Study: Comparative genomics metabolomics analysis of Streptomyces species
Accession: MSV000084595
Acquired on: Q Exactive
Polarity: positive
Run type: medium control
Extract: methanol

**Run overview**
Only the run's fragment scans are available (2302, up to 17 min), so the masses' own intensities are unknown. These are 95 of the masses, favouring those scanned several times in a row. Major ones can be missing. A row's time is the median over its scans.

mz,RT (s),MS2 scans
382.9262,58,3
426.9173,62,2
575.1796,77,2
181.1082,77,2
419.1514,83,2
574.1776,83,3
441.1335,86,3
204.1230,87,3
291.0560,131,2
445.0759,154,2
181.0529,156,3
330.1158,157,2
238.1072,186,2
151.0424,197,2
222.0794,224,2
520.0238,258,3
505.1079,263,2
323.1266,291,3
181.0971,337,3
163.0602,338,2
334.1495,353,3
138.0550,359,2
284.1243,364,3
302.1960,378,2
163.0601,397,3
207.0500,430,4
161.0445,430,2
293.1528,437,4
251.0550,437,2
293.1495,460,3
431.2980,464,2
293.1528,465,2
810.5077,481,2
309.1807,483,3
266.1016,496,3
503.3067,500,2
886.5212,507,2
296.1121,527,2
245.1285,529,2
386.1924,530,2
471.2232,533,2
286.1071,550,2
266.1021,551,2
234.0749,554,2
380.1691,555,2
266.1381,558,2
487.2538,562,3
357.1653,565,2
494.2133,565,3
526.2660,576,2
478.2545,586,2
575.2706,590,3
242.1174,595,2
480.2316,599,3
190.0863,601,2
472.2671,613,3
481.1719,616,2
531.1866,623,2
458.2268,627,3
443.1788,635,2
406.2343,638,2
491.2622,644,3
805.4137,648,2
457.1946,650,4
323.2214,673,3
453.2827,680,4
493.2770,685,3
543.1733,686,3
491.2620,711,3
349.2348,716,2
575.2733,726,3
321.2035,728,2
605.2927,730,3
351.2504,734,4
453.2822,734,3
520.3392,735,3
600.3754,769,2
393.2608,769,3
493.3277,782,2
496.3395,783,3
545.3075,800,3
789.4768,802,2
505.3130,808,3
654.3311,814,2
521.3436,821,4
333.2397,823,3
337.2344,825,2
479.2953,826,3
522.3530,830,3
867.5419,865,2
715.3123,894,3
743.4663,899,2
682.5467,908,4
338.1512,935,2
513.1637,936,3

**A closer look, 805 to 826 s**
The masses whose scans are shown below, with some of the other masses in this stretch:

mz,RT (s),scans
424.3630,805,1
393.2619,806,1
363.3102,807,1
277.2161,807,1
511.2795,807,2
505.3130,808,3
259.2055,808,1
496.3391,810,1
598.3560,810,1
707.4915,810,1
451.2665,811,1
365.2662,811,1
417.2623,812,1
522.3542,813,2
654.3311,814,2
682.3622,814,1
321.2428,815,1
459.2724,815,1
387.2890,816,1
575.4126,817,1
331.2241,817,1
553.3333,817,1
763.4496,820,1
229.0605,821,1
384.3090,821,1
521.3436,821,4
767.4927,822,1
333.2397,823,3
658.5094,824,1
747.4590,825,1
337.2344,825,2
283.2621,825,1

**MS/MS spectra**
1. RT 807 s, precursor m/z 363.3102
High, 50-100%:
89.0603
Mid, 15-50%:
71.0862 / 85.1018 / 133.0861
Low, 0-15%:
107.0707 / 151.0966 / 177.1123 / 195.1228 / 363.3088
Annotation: [M+H]+ of C20H42O5; probably 3,6,9,12-Tetraoxatetracosan-1-ol, CCCCCCCCCCCCOCCOCCOCCOCCO or a near isomer. Estimated probability 0.87. Likely class: Organooxygen compounds.
Peak formulas, by exact mass: 71.0862 C5H11+; 85.1018 C6H13+; 107.0707 C4H11O3+; 151.0966 C6H15O4+; 195.1228 C8H19O5+ loss of C12H24; 363.3088 precursor

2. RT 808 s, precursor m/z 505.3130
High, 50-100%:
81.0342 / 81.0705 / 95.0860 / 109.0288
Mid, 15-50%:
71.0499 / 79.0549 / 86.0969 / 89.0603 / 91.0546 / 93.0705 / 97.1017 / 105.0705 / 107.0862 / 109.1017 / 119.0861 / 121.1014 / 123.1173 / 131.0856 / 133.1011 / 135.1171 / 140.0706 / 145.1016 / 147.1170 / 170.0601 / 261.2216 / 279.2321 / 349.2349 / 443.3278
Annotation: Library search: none. No formula scored well. Low-mass fragments fit 147.1170 C11H15+, 145.1016 C11H13+, 140.0706 C7H10NO2+, 135.1171 C10H15+, 133.1011 C10H13+, 131.0856 C10H11+, 123.1173 C9H15+, 121.1014 C9H13+, 119.0861 C9H11+, 109.1017 C8H13+, 109.0288 C6H5O2+, 107.0862 C8H11+, 105.0705 C8H9+, 97.1017 C7H13+, 95.0860 C7H11+, 93.0705 C7H9+, 91.0546 C7H7+, 89.0603 C4H9O2+, 86.0969 C5H12N+, 79.0549 C6H7+. Often a marker: 91.0546 (benzyl or tropylium), 89.0603 (polyethylene glycol unit), 86.0969 (leucine or isoleucine immonium); isomers are possible.

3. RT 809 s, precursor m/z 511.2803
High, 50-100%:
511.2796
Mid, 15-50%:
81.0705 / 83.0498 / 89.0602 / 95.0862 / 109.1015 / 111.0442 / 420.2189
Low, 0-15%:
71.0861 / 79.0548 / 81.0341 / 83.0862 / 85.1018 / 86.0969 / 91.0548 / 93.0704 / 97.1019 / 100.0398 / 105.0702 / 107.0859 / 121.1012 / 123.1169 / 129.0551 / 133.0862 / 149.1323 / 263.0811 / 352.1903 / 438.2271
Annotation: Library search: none. No formula scored well. Precursor loses C3H9NO2 to 420.2189. Low-mass fragments fit 133.0862 C6H13O3+, 129.0551 C6H9O3+, 123.1169 C9H15+, 121.1012 C9H13+, 111.0442 C6H7O2+, 109.1015 C8H13+, 107.0859 C8H11+, 105.0702 C8H9+, 100.0398 C4H6NO2+, 95.0862 C7H11+, 93.0704 C7H9+, 91.0548 C7H7+, 89.0602 C4H9O2+, 86.0969 C5H12N+, 85.1018 C6H13+, 79.0548 C6H7+, 71.0861 C5H11+. Often a marker: 133.0862 (polyethylene glycol unit), 91.0548 (benzyl or tropylium), 89.0602 (polyethylene glycol unit); isomers are possible.

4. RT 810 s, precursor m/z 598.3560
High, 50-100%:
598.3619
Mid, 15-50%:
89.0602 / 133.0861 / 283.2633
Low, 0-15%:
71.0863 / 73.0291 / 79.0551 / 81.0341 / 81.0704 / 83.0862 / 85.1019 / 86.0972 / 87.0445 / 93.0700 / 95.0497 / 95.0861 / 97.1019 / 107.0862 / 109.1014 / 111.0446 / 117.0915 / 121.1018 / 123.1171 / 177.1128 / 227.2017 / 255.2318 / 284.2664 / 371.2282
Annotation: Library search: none. Candidate ion formulas, none certain: C29H53NNaO10+, score 0.26. Low-mass fragments fit 133.0861 C6H13O3+, 123.1171 C9H15+, 121.1018 C9H13+, 111.0446 C6H7O2+, 109.1014 C8H13+, 107.0862 C8H11+, 95.0861 C7H11+, 95.0497 C6H7O+, 93.0700 C7H9+, 89.0602 C4H9O2+, 87.0445 C4H7O2+, 81.0704 C6H9+, 81.0341 C5H5O+. Often a marker: 133.0861 (polyethylene glycol unit), 89.0602 (polyethylene glycol unit); isomers are possible.

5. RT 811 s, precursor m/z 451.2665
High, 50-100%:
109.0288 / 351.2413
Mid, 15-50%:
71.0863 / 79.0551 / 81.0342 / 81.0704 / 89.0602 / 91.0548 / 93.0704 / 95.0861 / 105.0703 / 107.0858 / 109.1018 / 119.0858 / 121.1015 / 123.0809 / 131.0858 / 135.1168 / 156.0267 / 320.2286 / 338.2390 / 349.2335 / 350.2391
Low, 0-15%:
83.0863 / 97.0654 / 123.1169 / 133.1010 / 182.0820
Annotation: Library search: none. No formula scored well. Low-mass fragments fit 135.1168 C10H15+, 133.1010 C10H13+, 131.0858 C10H11+, 123.1169 C9H15+, 123.0809 C8H11O+, 121.1015 C9H13+, 119.0858 C9H11+, 109.1018 C8H13+, 109.0288 C6H5O2+, 107.0858 C8H11+, 105.0703 C8H9+, 97.0654 C6H9O+, 95.0861 C7H11+, 93.0704 C7H9+, 91.0548 C7H7+, 89.0602 C4H9O2+, 81.0704 C6H9+. Often a marker: 91.0548 (benzyl or tropylium), 89.0602 (polyethylene glycol unit); isomers are possible.

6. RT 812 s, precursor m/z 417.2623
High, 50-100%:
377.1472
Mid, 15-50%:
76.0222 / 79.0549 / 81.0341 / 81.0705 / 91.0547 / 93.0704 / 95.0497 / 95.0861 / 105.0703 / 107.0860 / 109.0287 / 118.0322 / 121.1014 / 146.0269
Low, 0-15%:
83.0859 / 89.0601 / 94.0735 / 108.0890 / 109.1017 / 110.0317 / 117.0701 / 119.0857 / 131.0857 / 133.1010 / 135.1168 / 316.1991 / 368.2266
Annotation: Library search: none. No formula scored well. Low-mass fragments fit 135.1168 C10H15+, 133.1010 C10H13+, 131.0857 C10H11+, 121.1014 C9H13+, 119.0857 C9H11+, 117.0701 C9H9+, 109.1017 C8H13+, 109.0287 C6H5O2+, 107.0860 C8H11+, 105.0703 C8H9+, 95.0861 C7H11+, 95.0497 C6H7O+, 93.0704 C7H9+, 91.0547 C7H7+, 89.0601 C4H9O2+, 83.0859 C6H11+, 81.0341 C5H5O+. Often a marker: 91.0547 (benzyl or tropylium); isomers are possible.

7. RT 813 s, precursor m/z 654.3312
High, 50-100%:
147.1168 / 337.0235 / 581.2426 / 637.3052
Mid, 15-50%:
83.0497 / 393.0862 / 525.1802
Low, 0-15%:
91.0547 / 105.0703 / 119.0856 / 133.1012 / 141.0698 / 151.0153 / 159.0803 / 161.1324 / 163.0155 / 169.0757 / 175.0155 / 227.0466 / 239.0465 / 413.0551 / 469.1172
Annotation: Likely formula C33H50O8P2 ([M+NH4]+, ion C33H54NO8P2+). Estimated probability 0.71.
Chance of each structure for C33H50O8P2 [M+NH4]+: 0.51 CC(C)(C)c1ccc(OP2(=O)OCC3(CO2)COP(=O)(Oc2ccc(C(C)(C)C)cc2C(C)(C)C)OC3)c(C(C)(C)C)c1; 0.49 not listed
Peak formulas, by exact mass: 83.0497 C5H7O+; 91.0547 C7H7+; 105.0703 C8H9+; 119.0856 C9H11+; 141.0698 C11H9+; 147.1168 C11H15+; 151.0153 C4H8O4P+; 159.0803 C11H11O+; 163.0155 C5H8O4P+; 175.0155 C6H8O4P+; 227.0466 C10H12O4P+; 239.0465 C11H12O4P+; 337.0235 C11H15O8P2+; 393.0862 C15H23O8P2+; 469.1172 C21H27O8P2+ loss of C12H27N; 525.1802 C25H35O8P2+ loss of C8H19N; 581.2426 C29H43O8P2+ loss of C4H11N; 637.3052 C33H51O8P2+ loss of NH3

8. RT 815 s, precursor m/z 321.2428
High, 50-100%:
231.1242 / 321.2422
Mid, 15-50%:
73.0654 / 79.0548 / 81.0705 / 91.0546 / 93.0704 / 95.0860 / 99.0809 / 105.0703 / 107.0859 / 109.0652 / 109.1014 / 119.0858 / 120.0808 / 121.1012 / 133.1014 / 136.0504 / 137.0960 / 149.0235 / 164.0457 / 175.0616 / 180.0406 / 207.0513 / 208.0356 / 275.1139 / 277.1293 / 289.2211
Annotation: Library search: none. No formula scored well. Low-mass fragments fit 137.0960 C9H13O+, 133.1014 C10H13+, 121.1012 C9H13+, 120.0808 C8H10N+, 119.0858 C9H11+, 109.1014 C8H13+, 109.0652 C7H9O+, 107.0859 C8H11+, 105.0703 C8H9+, 99.0809 C6H11O+, 95.0860 C7H11+, 93.0704 C7H9+, 91.0546 C7H7+, 81.0705 C6H9+, 79.0548 C6H7+. Often a marker: 120.0808 (phenylalanine immonium), 91.0546 (benzyl or tropylium); isomers are possible.

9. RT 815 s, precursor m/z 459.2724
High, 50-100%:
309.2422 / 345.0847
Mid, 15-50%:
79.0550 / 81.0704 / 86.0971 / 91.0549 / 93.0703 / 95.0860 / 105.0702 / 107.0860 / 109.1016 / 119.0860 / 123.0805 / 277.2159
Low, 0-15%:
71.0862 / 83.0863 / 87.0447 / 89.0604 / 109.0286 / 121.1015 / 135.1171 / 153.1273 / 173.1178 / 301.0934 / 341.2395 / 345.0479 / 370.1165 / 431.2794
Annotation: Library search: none. No formula scored well. Low-mass fragments fit 173.1178 C9H17O3+, 153.1273 C10H17O+, 135.1171 C10H15+, 123.0805 C8H11O+, 121.1015 C9H13+, 119.0860 C9H11+, 109.1016 C8H13+, 109.0286 C6H5O2+, 107.0860 C8H11+, 105.0702 C8H9+, 95.0860 C7H11+, 93.0703 C7H9+, 81.0704 C6H9+.

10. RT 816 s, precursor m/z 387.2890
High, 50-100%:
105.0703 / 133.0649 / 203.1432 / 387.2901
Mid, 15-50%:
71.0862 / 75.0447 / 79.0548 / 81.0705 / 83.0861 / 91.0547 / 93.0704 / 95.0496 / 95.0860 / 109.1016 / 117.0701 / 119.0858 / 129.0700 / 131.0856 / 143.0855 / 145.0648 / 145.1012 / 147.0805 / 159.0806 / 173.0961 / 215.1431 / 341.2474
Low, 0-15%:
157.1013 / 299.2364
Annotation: Ion formula probably C25H39O3+. Estimated probability 0.88.
Peak formulas, by exact mass: 71.0862 C5H11+; 75.0447 C3H7O2+; 79.0548 C6H7+; 81.0705 C6H9+; 83.0861 C6H11+; 91.0547 C7H7+; 93.0704 C7H9+; 95.0496 C6H7O+; 95.0860 C7H11+; 105.0703 C8H9+; 109.1016 C8H13+; 117.0701 C9H9+; 119.0858 C9H11+; 129.0700 C10H9+; 131.0856 C10H11+; 133.0649 C9H9O+; 143.0855 C11H11+; 145.0648 C10H9O+; 145.1012 C11H13+; 147.0805 C10H11O+; 157.1013 C12H13+; 159.0806 C11H11O+; 173.0961 C12H13O+; 203.1432 C14H19O+ loss of C11H20O2; 215.1431 C15H19O+ loss of C10H20O2; 341.2474 C23H33O2+ loss of C2H6O; 387.2901 precursor

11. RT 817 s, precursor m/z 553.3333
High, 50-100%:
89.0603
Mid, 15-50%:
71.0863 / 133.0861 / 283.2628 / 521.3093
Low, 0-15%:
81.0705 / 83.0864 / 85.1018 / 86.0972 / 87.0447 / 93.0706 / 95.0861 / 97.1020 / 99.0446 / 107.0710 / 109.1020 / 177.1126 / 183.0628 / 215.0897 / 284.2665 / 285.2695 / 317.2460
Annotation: Ion formula probably C28H50NaO9+. This spectrum alone may not be enough to confirm it. Estimated probability 0.62.
Peak formulas, by exact mass: 71.0863 C5H11+; 81.0705 C6H9+; 83.0864 C6H11+; 85.1018 C6H13+; 87.0447 C4H7O2+; 89.0603 C4H9O2+; 95.0861 C7H11+; 109.1020 C8H13+; 133.0861 C6H13O3+; 177.1126 C8H17O4+; 183.0628 C7H12NaO4+; 283.2628 C18H35O2+; 317.2460 C19H34NaO2+; 521.3093 C27H46NaO8+ loss of CH4O

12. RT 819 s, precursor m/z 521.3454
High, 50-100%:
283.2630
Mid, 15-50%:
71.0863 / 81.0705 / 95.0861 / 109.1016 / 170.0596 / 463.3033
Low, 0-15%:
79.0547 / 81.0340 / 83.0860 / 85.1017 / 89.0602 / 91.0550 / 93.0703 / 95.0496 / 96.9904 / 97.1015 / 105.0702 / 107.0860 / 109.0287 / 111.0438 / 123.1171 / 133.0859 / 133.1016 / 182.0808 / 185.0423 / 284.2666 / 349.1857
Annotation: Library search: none. Candidate ion formulas, none certain: C28H50NaO7+, score 0.12. Low-mass fragments fit 133.1016 C10H13+, 133.0859 C6H13O3+, 111.0438 C6H7O2+, 109.1016 C8H13+, 109.0287 C6H5O2+, 107.0860 C8H11+, 105.0702 C8H9+, 97.1015 C7H13+, 95.0861 C7H11+, 95.0496 C6H7O+, 93.0703 C7H9+, 89.0602 C4H9O2+, 85.1017 C6H13+, 83.0860 C6H11+, 81.0705 C6H9+, 81.0340 C5H5O+, 79.0547 C6H7+.

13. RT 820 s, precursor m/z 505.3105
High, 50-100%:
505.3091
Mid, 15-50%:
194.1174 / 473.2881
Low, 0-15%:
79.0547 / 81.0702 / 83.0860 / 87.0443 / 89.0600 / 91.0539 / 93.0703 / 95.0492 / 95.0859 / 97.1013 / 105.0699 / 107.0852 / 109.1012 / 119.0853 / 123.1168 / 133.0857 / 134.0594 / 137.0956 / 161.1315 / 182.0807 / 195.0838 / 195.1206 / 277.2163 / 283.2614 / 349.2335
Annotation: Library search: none. No formula scored well. Low-mass fragments fit 133.0857 C6H13O3+, 123.1168 C9H15+, 119.0853 C9H11+, 109.1012 C8H13+, 105.0699 C8H9+, 97.1013 C7H13+, 95.0859 C7H11+, 95.0492 C6H7O+, 93.0703 C7H9+, 89.0600 C4H9O2+, 87.0443 C4H7O2+, 83.0860 C6H11+, 81.0702 C6H9+, 79.0547 C6H7+.

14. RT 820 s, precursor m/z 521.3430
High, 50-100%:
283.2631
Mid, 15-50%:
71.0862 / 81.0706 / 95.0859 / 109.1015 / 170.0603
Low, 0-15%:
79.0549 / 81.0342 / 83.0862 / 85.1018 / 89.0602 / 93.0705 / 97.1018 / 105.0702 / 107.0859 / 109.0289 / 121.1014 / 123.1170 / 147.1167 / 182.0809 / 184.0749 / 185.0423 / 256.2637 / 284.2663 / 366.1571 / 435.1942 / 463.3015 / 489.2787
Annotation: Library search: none. Candidate ion formulas, none certain: C25H49N2O9+, score 0.51. Under C25H49N2O9+: fragments: 463.3015 C22H43N2O8+, 283.2631 C18H35O2+, 256.2637 C16H34NO+, 182.0809 C9H12NO3+, 170.0603 C11H8NO+, 147.1167 C11H15+, 123.1170 C9H15+, 121.1014 C9H13+, 109.1015 C8H13+, 109.0289 C6H5O2+, 107.0859 C8H11+, 105.0702 C8H9+, 97.1018 C7H13+, 95.0859 C7H11+, 93.0705 C7H9+, 89.0602 C4H9O2+, 85.1018 C6H13+, 83.0862 C6H11+, 81.0706 C6H9+, 81.0342 C5H5O+, 79.0549 C6H7+, 71.0862 C5H11+.

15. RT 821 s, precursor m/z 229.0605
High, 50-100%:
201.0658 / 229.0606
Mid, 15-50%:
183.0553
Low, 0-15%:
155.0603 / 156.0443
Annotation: Composition C12H9N2O3+; not identified further. Estimated probability 1.00.
Peak formulas, by exact mass: 155.0603 C10H7N2+ loss of C2H2O3; 156.0443 C10H6NO+ loss of C2H3NO2; 183.0553 C11H7N2O+ loss of CH2O2; 201.0658 C11H9N2O2+ loss of CO; 229.0606 precursor

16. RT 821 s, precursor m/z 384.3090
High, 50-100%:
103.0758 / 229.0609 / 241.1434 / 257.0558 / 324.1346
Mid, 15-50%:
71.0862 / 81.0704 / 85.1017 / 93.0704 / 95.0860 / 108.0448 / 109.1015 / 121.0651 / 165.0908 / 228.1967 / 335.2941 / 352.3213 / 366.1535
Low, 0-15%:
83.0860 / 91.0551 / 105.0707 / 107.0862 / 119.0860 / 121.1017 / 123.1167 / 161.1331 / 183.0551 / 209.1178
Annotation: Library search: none. No formula scored well. Low-mass fragments fit 161.1331 C12H17+, 123.1167 C9H15+, 121.1017 C9H13+, 121.0651 C8H9O+, 119.0860 C9H11+, 109.1015 C8H13+, 108.0448 C6H6NO+, 107.0862 C8H11+, 103.0758 C5H11O2+, 95.0860 C7H11+, 93.0704 C7H9+, 85.1017 C6H13+, 83.0860 C6H11+, 81.0704 C6H9+.

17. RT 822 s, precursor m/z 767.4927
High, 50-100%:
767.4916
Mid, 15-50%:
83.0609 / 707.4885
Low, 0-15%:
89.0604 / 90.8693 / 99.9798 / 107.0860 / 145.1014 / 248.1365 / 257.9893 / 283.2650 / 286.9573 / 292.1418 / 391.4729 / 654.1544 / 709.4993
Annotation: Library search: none. No formula scored well. Low-mass fragments fit 145.1014 C11H13+, 107.0860 C8H11+, 83.0609 C4H7N2+.

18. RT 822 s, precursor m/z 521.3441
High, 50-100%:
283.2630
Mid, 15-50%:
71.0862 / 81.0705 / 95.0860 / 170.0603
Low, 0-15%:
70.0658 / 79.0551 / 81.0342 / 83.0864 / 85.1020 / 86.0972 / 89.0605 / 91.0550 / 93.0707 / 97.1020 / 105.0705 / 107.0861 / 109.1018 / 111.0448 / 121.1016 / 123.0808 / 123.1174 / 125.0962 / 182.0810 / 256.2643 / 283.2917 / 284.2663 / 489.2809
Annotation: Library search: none. No formula scored well. Low-mass fragments fit 123.1174 C9H15+, 121.1016 C9H13+, 109.1018 C8H13+, 107.0861 C8H11+, 105.0705 C8H9+, 95.0860 C7H11+.

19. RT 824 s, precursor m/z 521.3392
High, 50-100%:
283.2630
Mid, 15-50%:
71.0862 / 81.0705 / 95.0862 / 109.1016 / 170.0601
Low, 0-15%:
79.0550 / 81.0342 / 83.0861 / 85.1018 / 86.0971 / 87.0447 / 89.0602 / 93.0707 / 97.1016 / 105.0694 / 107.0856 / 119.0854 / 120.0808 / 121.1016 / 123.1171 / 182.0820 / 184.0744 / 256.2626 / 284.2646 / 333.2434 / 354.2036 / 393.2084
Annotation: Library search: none. No formula scored well. Low-mass fragments fit 123.1171 C9H15+, 119.0854 C9H11+, 109.1016 C8H13+, 107.0856 C8H11+, 97.1016 C7H13+, 89.0602 C4H9O2+, 85.1018 C6H13+, 83.0861 C6H11+, 81.0705 C6H9+.

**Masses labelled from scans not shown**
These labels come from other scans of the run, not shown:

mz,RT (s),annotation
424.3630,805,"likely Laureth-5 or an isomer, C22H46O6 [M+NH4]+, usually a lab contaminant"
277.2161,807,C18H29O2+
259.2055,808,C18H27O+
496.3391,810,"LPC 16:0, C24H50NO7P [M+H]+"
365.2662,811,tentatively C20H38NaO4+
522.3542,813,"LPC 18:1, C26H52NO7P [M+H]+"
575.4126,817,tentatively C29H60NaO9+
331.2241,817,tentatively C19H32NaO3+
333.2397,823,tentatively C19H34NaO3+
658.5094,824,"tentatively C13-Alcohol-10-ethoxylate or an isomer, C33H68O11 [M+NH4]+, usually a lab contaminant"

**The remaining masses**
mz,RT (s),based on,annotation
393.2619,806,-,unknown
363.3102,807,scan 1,"likely 3,6,9,12-Tetraoxatetracosan-1-ol or an isomer, C20H42O5 [M+H]+, usually a lab contaminant"
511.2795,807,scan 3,unknown
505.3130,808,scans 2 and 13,unknown
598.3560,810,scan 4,unknown
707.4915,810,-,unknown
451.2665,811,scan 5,unknown
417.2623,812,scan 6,unknown
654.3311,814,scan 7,probably C33H50O8P2 [M+NH4]+
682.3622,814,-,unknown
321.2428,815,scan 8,unknown
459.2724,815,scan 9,unknown
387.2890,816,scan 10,tentatively C25H39O3+
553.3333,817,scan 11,tentatively C28H50NaO9+
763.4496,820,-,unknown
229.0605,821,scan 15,C12H9N2O3+
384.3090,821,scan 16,unknown
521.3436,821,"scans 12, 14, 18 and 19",unknown
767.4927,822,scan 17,unknown
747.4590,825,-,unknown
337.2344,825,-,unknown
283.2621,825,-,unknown